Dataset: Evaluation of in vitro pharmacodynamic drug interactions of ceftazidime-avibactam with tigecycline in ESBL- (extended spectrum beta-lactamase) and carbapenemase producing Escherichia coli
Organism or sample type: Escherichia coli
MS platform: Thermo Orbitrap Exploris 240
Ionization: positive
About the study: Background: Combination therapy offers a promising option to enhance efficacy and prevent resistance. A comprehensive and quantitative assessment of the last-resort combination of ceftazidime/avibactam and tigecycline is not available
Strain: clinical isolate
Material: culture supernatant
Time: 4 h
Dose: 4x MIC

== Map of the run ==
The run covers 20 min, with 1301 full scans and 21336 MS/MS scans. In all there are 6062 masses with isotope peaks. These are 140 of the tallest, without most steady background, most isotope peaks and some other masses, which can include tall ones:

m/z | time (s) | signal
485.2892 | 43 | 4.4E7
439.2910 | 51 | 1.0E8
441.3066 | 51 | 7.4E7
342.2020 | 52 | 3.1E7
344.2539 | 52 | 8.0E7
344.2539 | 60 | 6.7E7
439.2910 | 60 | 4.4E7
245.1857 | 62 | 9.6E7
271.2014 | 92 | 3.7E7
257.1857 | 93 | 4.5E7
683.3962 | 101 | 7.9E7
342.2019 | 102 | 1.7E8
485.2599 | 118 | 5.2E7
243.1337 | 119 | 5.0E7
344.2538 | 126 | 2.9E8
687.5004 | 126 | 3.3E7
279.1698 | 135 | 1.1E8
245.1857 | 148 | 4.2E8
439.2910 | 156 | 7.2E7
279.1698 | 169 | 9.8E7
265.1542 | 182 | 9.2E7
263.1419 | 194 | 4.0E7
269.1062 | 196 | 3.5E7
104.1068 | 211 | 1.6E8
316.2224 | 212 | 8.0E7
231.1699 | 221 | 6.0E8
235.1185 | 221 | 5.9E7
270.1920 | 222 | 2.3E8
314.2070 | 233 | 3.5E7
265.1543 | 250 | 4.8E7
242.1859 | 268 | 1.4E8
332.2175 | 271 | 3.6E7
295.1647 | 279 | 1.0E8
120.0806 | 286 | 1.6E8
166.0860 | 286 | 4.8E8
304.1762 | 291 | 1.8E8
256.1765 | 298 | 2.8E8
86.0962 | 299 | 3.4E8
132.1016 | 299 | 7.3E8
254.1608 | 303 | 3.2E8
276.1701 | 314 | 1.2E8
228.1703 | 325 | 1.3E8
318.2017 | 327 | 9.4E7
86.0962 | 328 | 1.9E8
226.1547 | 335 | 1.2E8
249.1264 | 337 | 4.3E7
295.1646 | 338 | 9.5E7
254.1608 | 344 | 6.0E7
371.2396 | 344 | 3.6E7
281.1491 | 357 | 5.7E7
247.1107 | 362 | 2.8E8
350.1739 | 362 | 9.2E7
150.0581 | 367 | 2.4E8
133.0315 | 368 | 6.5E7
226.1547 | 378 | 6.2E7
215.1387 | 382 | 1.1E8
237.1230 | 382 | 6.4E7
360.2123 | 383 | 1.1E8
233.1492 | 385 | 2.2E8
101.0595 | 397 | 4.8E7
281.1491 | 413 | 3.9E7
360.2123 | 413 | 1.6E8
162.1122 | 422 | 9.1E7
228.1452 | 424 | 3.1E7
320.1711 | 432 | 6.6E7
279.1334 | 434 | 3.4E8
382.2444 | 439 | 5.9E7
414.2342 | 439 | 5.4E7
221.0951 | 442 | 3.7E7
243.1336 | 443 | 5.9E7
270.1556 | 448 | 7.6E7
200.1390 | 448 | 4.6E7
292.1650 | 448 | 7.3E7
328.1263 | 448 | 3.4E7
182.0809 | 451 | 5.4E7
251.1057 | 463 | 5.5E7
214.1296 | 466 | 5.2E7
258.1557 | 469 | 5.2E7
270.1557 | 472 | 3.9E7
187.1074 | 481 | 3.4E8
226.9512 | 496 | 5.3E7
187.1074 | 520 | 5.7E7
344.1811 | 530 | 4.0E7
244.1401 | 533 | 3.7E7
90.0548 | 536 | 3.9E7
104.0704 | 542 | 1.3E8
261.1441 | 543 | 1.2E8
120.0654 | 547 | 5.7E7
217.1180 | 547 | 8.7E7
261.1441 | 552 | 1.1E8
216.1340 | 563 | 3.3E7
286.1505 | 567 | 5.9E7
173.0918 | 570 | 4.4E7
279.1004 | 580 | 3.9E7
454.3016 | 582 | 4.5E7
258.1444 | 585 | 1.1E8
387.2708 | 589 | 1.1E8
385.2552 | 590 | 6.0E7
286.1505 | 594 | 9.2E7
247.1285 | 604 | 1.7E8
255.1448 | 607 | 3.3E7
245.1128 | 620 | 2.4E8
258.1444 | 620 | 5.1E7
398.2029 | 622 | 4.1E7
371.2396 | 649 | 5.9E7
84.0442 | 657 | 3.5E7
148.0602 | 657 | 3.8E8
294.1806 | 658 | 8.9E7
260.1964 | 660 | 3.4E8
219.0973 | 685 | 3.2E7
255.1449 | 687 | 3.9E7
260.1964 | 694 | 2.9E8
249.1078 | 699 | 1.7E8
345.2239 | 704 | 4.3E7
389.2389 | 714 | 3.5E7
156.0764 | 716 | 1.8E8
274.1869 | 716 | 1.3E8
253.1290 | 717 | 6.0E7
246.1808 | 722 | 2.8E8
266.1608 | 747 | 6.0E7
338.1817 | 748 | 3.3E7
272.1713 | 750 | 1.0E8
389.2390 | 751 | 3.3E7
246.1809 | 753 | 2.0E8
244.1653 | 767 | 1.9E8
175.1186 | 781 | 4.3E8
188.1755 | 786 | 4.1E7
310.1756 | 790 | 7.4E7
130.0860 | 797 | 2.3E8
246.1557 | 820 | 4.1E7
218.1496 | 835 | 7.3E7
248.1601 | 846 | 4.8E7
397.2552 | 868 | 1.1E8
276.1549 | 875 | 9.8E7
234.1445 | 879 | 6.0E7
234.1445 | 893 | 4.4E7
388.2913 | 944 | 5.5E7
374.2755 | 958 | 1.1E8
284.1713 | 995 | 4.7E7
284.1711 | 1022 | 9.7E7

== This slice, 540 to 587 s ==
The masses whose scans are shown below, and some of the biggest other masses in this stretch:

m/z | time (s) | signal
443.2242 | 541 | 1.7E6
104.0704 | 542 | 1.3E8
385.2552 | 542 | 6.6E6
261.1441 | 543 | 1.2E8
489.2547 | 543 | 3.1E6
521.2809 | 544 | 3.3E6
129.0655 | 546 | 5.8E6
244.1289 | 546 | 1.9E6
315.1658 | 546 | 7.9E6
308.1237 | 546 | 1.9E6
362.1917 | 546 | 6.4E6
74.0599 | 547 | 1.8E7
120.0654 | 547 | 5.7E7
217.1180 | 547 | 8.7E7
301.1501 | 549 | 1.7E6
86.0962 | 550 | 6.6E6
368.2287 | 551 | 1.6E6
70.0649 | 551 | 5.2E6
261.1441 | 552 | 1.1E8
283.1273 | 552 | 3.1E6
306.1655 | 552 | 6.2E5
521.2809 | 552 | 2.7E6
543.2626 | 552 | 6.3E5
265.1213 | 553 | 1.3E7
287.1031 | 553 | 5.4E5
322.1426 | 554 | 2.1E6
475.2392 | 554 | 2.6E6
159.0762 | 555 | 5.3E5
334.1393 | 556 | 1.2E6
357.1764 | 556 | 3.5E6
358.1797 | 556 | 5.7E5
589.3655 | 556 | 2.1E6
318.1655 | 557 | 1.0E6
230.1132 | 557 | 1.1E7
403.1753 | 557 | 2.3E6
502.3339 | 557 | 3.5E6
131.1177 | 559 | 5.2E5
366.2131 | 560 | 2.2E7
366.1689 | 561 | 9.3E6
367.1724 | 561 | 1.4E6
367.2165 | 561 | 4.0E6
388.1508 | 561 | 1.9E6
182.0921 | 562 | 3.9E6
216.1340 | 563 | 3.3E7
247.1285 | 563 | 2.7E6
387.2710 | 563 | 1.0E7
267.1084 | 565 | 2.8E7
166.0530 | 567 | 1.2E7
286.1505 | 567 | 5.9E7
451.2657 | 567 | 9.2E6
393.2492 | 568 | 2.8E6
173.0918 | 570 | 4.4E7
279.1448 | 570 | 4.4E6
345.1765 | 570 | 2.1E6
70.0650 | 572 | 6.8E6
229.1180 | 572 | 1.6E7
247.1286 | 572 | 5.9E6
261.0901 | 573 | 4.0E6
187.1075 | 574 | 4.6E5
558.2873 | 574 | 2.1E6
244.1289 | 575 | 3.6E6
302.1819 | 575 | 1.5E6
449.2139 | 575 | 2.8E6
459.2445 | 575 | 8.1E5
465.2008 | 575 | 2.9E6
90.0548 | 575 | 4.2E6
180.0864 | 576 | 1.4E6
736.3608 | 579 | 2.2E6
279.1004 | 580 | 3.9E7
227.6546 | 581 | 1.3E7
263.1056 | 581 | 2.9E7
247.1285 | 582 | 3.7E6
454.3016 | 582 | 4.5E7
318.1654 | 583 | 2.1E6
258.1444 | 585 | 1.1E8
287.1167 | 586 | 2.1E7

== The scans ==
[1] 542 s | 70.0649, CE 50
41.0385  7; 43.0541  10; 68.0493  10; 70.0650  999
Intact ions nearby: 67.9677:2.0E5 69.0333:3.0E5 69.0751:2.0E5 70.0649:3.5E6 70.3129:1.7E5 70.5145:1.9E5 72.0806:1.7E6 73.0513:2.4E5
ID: The ion is C4H8N+. Possibly formed in the source.
Peak assignments:
  70.0650: precursor
  43.0541: C3H7+
  41.0385: C3H5+

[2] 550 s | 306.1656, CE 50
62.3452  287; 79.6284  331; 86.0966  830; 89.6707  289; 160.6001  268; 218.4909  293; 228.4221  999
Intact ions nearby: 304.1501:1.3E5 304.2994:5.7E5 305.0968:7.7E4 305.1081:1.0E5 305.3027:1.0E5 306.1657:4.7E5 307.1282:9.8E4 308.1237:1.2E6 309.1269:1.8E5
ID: The ion is C12H24N3O6+. This scan alone may not settle the call. Much of the strong signal is not assigned to this ion.

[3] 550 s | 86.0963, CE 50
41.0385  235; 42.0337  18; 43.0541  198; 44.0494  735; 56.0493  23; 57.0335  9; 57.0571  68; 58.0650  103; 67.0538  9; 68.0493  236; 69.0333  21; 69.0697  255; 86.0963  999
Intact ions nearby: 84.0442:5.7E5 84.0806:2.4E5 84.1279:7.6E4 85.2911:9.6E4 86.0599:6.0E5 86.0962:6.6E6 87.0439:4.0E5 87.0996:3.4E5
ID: Likely formula C5H11N ([M+H]+, ion C5H12N+).
Peak assignments:
  86.0963: precursor
  69.0697: C5H9+
  58.0650: C3H8N+
  44.0494: C2H6N+
  43.0541: C3H7+
  41.0385: C3H5+
Chance of each structure for C5H11N [M+H]+:
  pentan-2-imine, CCCC(C)=N, p=0.07
  2-methylbutan-1-imine, CCC(C)C=N, p=0.03
  other, p=0.90

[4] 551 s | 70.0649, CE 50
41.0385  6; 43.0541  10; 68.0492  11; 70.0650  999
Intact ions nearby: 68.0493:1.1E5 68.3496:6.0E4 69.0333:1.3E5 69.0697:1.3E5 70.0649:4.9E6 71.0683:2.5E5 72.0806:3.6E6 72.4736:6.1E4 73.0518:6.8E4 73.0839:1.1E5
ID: The ion is C4H8N+.
Peak assignments:
  70.0650: precursor
  43.0541: C3H7+
  41.0385: C3H5+

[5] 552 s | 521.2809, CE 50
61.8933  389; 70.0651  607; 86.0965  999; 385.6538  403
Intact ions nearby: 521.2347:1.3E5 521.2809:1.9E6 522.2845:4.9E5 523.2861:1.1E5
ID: Likely Leu-Glu, CC(C)CC(N)C(=O)NC(CCC(=O)O)C(=O)O or a close isomer (C11H20N2O5, [2M+H]+). This ion alone may not settle the call.
Peak assignments:
  86.0965: C5H12N+
  70.0651: C4H8N+

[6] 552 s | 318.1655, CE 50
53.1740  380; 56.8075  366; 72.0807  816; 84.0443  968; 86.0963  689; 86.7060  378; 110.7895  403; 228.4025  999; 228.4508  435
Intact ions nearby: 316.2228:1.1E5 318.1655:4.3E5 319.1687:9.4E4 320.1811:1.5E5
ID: The ion is C13H24N3O6+. This scan alone may not settle the call. Much of the strong signal is not assigned to this ion.

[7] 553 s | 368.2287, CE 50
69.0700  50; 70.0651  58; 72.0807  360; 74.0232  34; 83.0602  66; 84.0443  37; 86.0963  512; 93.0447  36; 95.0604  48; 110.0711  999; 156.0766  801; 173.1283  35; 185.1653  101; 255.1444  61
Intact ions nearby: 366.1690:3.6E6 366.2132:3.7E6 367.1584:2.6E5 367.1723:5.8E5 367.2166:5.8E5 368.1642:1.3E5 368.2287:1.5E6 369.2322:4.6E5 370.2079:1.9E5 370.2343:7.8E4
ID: Likely formula C17H29N5O4 ([M+H]+, ion C17H30N5O4+). Likely class: Polypeptides.
Peak assignments:
  255.1444: C11H19N4O3+
  185.1653: C10H21N2O+
  156.0766: C6H10N3O2+
  110.0711: C5H8N3+
  95.0604: C5H7N2+
  86.0963: C5H12N+
  83.0602: C4H7N2+
  72.0807: C4H10N+
  70.0651: C4H8N+
  69.0700: C5H9+

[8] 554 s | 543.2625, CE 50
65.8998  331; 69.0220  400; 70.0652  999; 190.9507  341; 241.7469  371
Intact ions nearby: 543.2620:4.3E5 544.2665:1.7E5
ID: The ion is C22H40N4NaO10+. This ion alone may not settle the call.

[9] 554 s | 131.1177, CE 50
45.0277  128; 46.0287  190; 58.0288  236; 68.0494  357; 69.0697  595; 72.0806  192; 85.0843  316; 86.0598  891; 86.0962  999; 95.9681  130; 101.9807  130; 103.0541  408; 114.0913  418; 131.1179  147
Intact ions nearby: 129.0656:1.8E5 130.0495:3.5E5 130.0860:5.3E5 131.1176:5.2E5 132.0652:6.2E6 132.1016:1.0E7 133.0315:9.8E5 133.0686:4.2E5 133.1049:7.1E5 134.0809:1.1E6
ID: [M+H]+ of C6H14N2O; best candidate, uncertain: N-(5-aminopentyl)formamide, NCCCCCNC=O.
Peak assignments:
  131.1179: precursor
  114.0913: C6H12NO+
  86.0962: C5H12N+
  86.0598: C4H8NO+
  72.0806: C4H10N+
  69.0697: C5H9+
  68.0494: C4H6N+
  58.0288: C2H4NO+
  46.0287: CH4NO+
Chance of each structure for C6H14N2O [M+H]+:
  N-(5-aminopentyl)formamide, NCCCCCNC=O, p=0.51
  N-(1-aminopentyl)formamide, CCCCC(N)NC=O, p=0.04
  other, p=0.45

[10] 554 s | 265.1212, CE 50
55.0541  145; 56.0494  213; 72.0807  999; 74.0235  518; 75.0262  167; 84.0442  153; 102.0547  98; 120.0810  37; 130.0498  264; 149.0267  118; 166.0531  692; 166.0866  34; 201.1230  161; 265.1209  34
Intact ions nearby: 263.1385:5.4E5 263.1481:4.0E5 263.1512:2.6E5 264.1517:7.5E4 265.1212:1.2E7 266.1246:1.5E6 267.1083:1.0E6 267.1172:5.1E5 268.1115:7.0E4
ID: [M+H]+ of C10H20N2O4S; a weak lead is CC(C)C(N)C(=O)NC(CC[S+](C)[O-])C(=O)O or something close to it.
Peak assignments:
  265.1209: precursor
  201.1230: C9H17N2O3+
  166.0531: C5H12NO3S+
  149.0267: C5H9O3S+
  130.0498: C5H8NO3+
  102.0547: C4H8NO2+
  84.0442: C4H6NO+
  74.0235: C2H4NO2+
  72.0807: C4H10N+
  56.0494: C3H6N+
  55.0541: C4H7+

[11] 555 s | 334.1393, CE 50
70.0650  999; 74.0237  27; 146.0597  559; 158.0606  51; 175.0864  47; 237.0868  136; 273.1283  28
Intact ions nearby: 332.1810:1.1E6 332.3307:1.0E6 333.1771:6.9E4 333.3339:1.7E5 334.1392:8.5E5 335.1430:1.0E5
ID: Likely formula C16H19N3O5 ([M+H]+, ion C16H20N3O5+).
Peak assignments:
  237.0868: C11H13N2O4+
  175.0864: C10H11N2O+
  158.0606: C10H8NO+
  146.0597: C9H8NO+
  70.0650: C4H8N+
Chance of each structure for C16H19N3O5 [M+H]+:
  O=C(O)C(CC1(O)C(=O)Nc2ccccc21)NC(=O)C1CCCN1 (in silico), p=0.16
  other, p=0.84

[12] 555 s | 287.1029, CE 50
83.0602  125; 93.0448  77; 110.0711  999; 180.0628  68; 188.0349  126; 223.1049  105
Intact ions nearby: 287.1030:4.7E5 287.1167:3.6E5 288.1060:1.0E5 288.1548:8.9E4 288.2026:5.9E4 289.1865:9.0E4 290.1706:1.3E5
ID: Comes out with scan 10, and the two masses fit one molecule, C10H20N2O4S, as [M+H]+ there and [M+Na]+ here. That would make the ion C10H20N2NaO4S+.

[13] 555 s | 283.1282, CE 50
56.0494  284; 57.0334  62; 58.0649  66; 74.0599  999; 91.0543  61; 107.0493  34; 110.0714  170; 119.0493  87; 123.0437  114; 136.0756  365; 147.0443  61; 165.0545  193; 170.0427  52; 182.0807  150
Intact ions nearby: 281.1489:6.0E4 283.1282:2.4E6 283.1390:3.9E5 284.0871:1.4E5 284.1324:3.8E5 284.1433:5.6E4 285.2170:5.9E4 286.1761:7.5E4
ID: Likely Thr-Tyr, CC(O)C(N)C(=O)NC(Cc1ccc(O)cc1)C(=O)O or a close isomer (C13H18N2O5, [M+H]+). Likely class: Carboxylic acids and derivatives.
Peak assignments:
  182.0807: C9H12NO3+
  165.0545: C9H9O3+
  147.0443: C9H7O2+
  136.0756: C8H10NO+
  123.0437: C7H7O2+
  119.0493: C8H7O+
  91.0543: C7H7+
  74.0599: C3H8NO+
  58.0649: C3H8N+
  57.0334: C3H5O+
  56.0494: C3H6N+

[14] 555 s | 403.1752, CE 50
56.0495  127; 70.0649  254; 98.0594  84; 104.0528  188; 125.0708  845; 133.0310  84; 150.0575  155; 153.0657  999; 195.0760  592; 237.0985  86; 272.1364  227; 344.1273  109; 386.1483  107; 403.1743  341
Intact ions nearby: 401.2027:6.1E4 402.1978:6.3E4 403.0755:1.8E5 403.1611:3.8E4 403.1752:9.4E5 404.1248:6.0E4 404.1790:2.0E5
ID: Neutral losses: NH3 to 386.1483. Small ions: 153.0657 C7H9N2O2+, 125.0708 C6H9N2O+, 70.0649 C4H8N+, 56.0495 C3H6N+. Candidate ion formulas, none certain: C15H27N6O5S+, score 0.48. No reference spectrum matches.

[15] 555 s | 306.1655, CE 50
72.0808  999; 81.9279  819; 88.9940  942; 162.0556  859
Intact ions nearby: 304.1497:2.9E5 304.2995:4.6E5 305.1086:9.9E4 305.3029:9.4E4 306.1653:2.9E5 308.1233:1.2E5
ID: [M+H]+ of C12H23N3O6; a weak lead is Ser-Leu-Ser, CC(C)CC(NC(=O)C(N)CO)C(=O)NC(CO)C(=O)O or something close to it. This scan alone may not settle the call.
Peak assignments:
  162.0556: C9H8NO2+
  72.0808: C4H10N+
Chance of each structure for C12H23N3O6 [M+H]+:
  Ser-Leu-Ser, CC(C)CC(NC(=O)C(N)CO)C(=O)NC(CO)C(=O)O, p=0.30
  Leu-Ser-Ser, CC(C)CC(N)C(=O)NC(CO)C(=O)NC(CO)C(=O)O, p=0.14
  Ser-Ser-Leu, CC(C)CC(NC(=O)C(CO)NC(=O)C(N)CO)C(=O)O, p=0.10
  Ser-Ser-Ile, CCC(C)C(NC(=O)C(CO)NC(=O)C(N)CO)C(=O)O, p=0.06
  Ile-Ser-Ser, CCC(C)C(N)C(=O)NC(CO)C(=O)NC(CO)C(=O)O, p=0.05
  other, p=0.35

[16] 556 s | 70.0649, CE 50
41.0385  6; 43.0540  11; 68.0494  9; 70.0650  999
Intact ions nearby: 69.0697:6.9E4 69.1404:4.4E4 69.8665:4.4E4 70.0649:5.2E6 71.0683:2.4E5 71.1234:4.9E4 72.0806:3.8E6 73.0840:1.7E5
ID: The ion is C4H8N+.
Peak assignments:
  70.0650: precursor
  43.0540: C3H7+
  41.0385: C3H5+

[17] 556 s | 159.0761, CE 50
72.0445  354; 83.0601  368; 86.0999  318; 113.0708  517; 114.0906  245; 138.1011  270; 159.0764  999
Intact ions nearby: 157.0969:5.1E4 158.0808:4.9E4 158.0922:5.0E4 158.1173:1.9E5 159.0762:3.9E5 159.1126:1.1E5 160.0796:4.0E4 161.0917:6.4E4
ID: Likely formula C6H10N2O3 ([M+H]+, ion C6H11N2O3+).
Peak assignments:
  159.0764: precursor
  113.0708: C5H9N2O+
  83.0601: C4H7N2+
  72.0445: C3H6NO+
Chance of each structure for C6H10N2O3 [M+H]+:
  5-hydroxyectoine, CC1=NC(C(=O)O)C(O)CN1, p=0.24
  5-hydroxy-2-methylidene-1,3-diazinane-4-carboxylic acid, C=C1NCC(O)C(C(=O)O)N1, p=0.07
  other, p=0.69

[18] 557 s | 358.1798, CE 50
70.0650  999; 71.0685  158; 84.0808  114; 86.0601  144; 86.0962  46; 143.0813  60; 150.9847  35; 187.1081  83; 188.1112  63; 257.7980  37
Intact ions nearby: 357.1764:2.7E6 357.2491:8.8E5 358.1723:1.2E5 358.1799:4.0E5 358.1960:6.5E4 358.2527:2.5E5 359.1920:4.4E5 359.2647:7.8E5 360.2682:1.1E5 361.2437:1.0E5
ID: Likely formula C15H24N4O6 ([M+H]+, ion C15H25N4O6+). The selected precursor is its M+1 isotope peak. The spectrum may be mixed.

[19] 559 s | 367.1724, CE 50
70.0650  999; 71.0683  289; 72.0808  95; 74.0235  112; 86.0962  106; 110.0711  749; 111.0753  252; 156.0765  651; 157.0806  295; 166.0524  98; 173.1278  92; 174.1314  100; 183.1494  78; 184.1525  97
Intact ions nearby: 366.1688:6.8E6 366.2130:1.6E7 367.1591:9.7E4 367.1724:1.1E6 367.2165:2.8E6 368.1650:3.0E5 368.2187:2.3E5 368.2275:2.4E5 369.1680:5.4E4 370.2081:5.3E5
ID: Likely formula C14H27N3O6S ([M+H]+, ion C14H28N3O6S+). Likely class: Polypeptides. The selected precursor is its M+1 isotope peak. The spectrum may be mixed.

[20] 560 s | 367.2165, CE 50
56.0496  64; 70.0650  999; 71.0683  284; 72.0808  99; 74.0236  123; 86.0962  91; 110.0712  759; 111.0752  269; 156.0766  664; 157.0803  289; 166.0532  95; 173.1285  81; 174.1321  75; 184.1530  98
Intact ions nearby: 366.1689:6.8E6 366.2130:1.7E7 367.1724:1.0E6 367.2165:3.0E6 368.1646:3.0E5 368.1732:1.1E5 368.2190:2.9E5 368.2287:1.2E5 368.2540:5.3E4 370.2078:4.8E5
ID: [M+H]+ of C17H27N5O4; a weak lead is CCC(C)C(NC(=O)C1CCCN1)C(=O)NC(Cc1cnc[nH]1)C(=O)O or something close to it. The selected precursor is its M+1 isotope peak.

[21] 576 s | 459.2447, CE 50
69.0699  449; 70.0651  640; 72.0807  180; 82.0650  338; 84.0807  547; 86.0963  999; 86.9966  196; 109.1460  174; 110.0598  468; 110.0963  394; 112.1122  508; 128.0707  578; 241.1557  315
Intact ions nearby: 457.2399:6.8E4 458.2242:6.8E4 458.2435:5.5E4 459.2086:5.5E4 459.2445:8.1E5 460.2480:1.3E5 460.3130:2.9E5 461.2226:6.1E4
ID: Small ions: 128.0707 C6H10NO2+, 112.1122 C7H14N+, 110.0963 C7H12N+, 110.0598 C6H8NO+, 86.0963 C5H12N+, 84.0807 C5H10N+, 82.0650 C5H8N+, 72.0807 C4H10N+, 70.0651 C4H8N+, 69.0699 C5H9+. No confident formula. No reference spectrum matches.

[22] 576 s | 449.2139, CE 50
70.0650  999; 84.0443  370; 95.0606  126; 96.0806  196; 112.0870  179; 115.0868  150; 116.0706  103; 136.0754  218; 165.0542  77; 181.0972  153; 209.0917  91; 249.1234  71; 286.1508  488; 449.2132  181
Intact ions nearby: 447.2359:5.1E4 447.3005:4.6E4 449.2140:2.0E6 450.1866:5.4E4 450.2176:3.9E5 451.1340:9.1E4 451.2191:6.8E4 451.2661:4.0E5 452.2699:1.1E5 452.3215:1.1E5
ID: Best ion formula, uncertain: C20H29N6O6+.
Peak assignments:
  449.2132: precursor
  286.1508: C11H20N5O4+
  249.1234: C13H17N2O3+
  209.0917: C10H13N2O3+
  181.0972: C9H13N2O2+
  165.0542: C9H9O3+
  136.0754: C8H10NO+
  116.0706: C5H10NO2+
  115.0868: C5H11N2O+
  112.0870: C5H10N3+
  96.0806: C6H10N+
  95.0606: C5H7N2+
  84.0443: C4H6NO+
  70.0650: C4H8N+

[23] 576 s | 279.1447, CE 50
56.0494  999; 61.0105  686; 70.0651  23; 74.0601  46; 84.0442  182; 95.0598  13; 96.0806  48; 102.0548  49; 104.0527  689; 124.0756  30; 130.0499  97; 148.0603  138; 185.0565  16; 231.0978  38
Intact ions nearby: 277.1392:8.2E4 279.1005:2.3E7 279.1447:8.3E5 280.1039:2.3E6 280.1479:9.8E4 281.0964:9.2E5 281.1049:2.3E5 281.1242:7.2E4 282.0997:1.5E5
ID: Small ions: 130.0499 C5H8NO3+, 84.0442 C4H6NO+, 56.0494 C3H6N+. No confident formula. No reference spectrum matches. The spectrum may be mixed.

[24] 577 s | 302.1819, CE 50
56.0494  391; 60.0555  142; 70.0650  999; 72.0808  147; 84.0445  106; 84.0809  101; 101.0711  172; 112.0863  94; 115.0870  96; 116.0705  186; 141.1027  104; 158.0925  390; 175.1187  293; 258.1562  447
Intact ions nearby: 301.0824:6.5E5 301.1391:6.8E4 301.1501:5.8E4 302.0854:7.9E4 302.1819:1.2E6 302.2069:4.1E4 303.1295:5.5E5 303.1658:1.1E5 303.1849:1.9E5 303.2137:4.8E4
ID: Likely formula C12H23N5O4 ([M+H]+, ion C12H24N5O4+).
Peak assignments:
  258.1562: C10H20N5O3+
  175.1187: C6H15N4O2+
  158.0925: C6H12N3O2+
  141.1027: C7H13N2O+
  116.0705: C5H10NO2+
  115.0870: C5H11N2O+
  112.0863: C5H10N3+
  101.0711: C4H9N2O+
  84.0809: C5H10N+
  84.0445: C4H6NO+
  72.0808: C4H10N+
  70.0650: C4H8N+
  56.0494: C3H6N+

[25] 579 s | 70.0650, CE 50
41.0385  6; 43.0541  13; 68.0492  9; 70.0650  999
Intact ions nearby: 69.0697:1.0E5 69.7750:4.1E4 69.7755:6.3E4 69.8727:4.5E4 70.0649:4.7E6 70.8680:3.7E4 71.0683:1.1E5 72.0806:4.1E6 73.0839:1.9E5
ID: The ion is C4H8N+. Possibly formed in the source.
Peak assignments:
  70.0650: precursor
  43.0541: C3H7+
  41.0385: C3H5+

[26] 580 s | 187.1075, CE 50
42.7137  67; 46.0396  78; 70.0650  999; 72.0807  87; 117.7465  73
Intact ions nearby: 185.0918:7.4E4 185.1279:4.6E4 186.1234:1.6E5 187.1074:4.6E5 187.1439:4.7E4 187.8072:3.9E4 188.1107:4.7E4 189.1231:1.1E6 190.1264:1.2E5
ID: The ion is C8H15N2O3+. Possibly formed in the source.
Peak assignments:
  72.0807: C4H10N+
  70.0650: C4H8N+

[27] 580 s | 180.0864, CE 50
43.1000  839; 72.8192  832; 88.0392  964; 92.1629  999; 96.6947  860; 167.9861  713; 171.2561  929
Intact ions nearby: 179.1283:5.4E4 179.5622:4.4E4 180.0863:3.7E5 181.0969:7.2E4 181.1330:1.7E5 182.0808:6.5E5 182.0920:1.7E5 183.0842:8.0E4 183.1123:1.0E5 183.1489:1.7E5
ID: The ion is C6H14NO5+. This scan alone may not settle the call. Much of the strong signal is not assigned to this ion.

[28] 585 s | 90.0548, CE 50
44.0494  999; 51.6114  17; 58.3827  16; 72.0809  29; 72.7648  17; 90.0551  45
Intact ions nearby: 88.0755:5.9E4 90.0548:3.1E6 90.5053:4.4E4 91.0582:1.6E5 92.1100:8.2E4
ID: The ion is C3H8NO2+. Possibly formed in the source.
Peak assignments:
  90.0551: precursor
  44.0494: C2H6N+

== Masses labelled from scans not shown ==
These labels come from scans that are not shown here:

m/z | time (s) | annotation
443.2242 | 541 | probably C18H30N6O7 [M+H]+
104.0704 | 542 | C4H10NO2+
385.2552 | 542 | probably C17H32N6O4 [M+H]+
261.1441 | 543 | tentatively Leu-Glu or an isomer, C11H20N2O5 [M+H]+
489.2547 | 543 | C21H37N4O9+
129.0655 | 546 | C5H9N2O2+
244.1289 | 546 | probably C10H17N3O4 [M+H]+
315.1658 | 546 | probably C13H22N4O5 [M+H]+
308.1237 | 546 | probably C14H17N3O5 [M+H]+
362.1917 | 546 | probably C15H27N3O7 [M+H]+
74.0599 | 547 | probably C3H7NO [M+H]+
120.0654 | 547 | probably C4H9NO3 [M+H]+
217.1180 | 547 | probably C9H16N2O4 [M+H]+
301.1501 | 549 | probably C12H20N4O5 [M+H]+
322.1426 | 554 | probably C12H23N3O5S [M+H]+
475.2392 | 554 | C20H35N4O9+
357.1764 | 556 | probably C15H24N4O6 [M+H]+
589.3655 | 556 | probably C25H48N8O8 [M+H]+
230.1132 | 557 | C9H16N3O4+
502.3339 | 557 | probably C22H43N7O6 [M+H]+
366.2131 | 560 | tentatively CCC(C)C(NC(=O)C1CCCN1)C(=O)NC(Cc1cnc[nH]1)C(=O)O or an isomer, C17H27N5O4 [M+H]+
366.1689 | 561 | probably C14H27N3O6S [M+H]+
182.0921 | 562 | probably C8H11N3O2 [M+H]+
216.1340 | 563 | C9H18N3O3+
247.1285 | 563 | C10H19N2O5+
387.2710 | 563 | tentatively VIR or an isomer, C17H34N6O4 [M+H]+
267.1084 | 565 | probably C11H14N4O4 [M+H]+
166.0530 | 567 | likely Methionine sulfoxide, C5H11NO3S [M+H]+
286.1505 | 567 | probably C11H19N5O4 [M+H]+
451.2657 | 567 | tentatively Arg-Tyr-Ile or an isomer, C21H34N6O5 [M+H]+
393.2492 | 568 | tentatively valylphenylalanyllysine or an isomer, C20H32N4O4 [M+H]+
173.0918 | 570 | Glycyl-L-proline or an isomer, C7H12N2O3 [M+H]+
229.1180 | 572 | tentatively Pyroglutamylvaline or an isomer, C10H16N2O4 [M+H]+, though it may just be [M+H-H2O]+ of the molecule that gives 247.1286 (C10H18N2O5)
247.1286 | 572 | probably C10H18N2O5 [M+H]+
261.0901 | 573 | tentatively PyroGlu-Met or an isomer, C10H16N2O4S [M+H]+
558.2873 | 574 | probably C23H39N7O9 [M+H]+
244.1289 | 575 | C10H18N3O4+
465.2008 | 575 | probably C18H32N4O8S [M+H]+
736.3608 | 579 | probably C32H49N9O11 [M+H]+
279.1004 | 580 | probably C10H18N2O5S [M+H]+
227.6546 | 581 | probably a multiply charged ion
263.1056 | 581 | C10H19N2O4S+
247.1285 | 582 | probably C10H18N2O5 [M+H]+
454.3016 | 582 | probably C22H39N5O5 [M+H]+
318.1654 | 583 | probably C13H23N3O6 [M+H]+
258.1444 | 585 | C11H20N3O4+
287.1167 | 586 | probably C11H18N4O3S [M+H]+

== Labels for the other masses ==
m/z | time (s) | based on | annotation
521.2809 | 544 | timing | probably [2M+H]+ of the molecule that gives 261.1441 (tentatively Leu-Glu or an isomer)
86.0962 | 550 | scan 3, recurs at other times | probably C5H11N [M+H]+ (perhaps background, or a peak's tail)
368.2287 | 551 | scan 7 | probably C17H29N5O4 [M+H]+
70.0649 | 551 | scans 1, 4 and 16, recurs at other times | C4H8N+ (perhaps background, or a peak's tail)
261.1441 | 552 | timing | probably [M+H]+ of the molecule that gives 521.2809 (likely Leu-Glu or an isomer)
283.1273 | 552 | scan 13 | likely Thr-Tyr or an isomer, C13H18N2O5 [M+H]+
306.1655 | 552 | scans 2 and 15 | tentatively Ser-Leu-Ser or an isomer, C12H23N3O6 [M+H]+
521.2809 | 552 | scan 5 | likely Leu-Glu or an isomer, C11H20N2O5 [2M+H]+
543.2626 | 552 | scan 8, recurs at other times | probably C22H40N4NaO10+ (perhaps background, or a peak's tail)
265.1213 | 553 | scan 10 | tentatively CC(C)C(N)C(=O)NC(CC[S+](C)[O-])C(=O)O or an isomer, C10H20N2O4S [M+H]+
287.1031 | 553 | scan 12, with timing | probably [M+Na]+ of the molecule that gives 265.1213 (tentatively CC(C)C(N)C(=O)NC(CC[S+](C)[O-])C(=O)O or an isomer)
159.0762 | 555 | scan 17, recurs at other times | probably C6H10N2O3 [M+H]+ (perhaps background, or a peak's tail)
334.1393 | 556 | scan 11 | probably C16H19N3O5 [M+H]+
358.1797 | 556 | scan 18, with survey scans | probably an isotope peak of 357.1764
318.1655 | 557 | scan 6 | probably C13H24N3O6+ (the spectrum may be mixed)
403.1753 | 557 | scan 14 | not assigned
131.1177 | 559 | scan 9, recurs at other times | tentatively N-(5-aminopentyl)formamide, C6H14N2O [M+H]+ (perhaps background, or a peak's tail)
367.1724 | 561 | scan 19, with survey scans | probably an isotope peak of 366.1689
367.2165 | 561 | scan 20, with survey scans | probably an isotope peak of 366.2131
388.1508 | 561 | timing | probably [M+Na]+ of the molecule that gives 366.1689 (C14H27N3O6S)
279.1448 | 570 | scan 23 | not assigned
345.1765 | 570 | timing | probably [2M+H]+ of the molecule that gives 173.0918 (Glycyl-L-proline or an isomer)
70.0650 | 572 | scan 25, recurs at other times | C4H8N+ (perhaps background, or a peak's tail)
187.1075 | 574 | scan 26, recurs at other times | C8H15N2O3+ (perhaps background, or a peak's tail)
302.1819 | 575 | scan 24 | probably C12H23N5O4 [M+H]+
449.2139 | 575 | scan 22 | tentatively C20H29N6O6+
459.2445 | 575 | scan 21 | not assigned
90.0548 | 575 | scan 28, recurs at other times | C3H8NO2+ (perhaps background, or a peak's tail)
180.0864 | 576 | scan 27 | probably C6H14NO5+ (the spectrum may be mixed)

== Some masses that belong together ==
- At 543 s, 2 masses probably come from one molecule, tentatively Leu-Glu or an isomer (C11H20N2O5): 261.1441 [M+H]+ and 521.2809 [2M+H]+.
- At 552 s, 2 masses probably come from one molecule, likely Leu-Glu or an isomer (C11H20N2O5): 521.2809 [2M+H]+ and 261.1441 [M+H]+.
- At 553 s, 2 masses probably come from one molecule, tentatively CC(C)C(N)C(=O)NC(CC[S+](C)[O-])C(=O)O or an isomer (C10H20N2O4S): 265.1213 [M+H]+ and 287.1031 [M+Na]+.
- At 561 s, 2 masses probably come from one molecule, C14H27N3O6S: 366.1689 [M+H]+ and 388.1508 [M+Na]+.
- At 570 s, 2 masses probably come from one molecule, Glycyl-L-proline or an isomer (C7H12N2O3): 173.0918 [M+H]+ and 345.1765 [2M+H]+.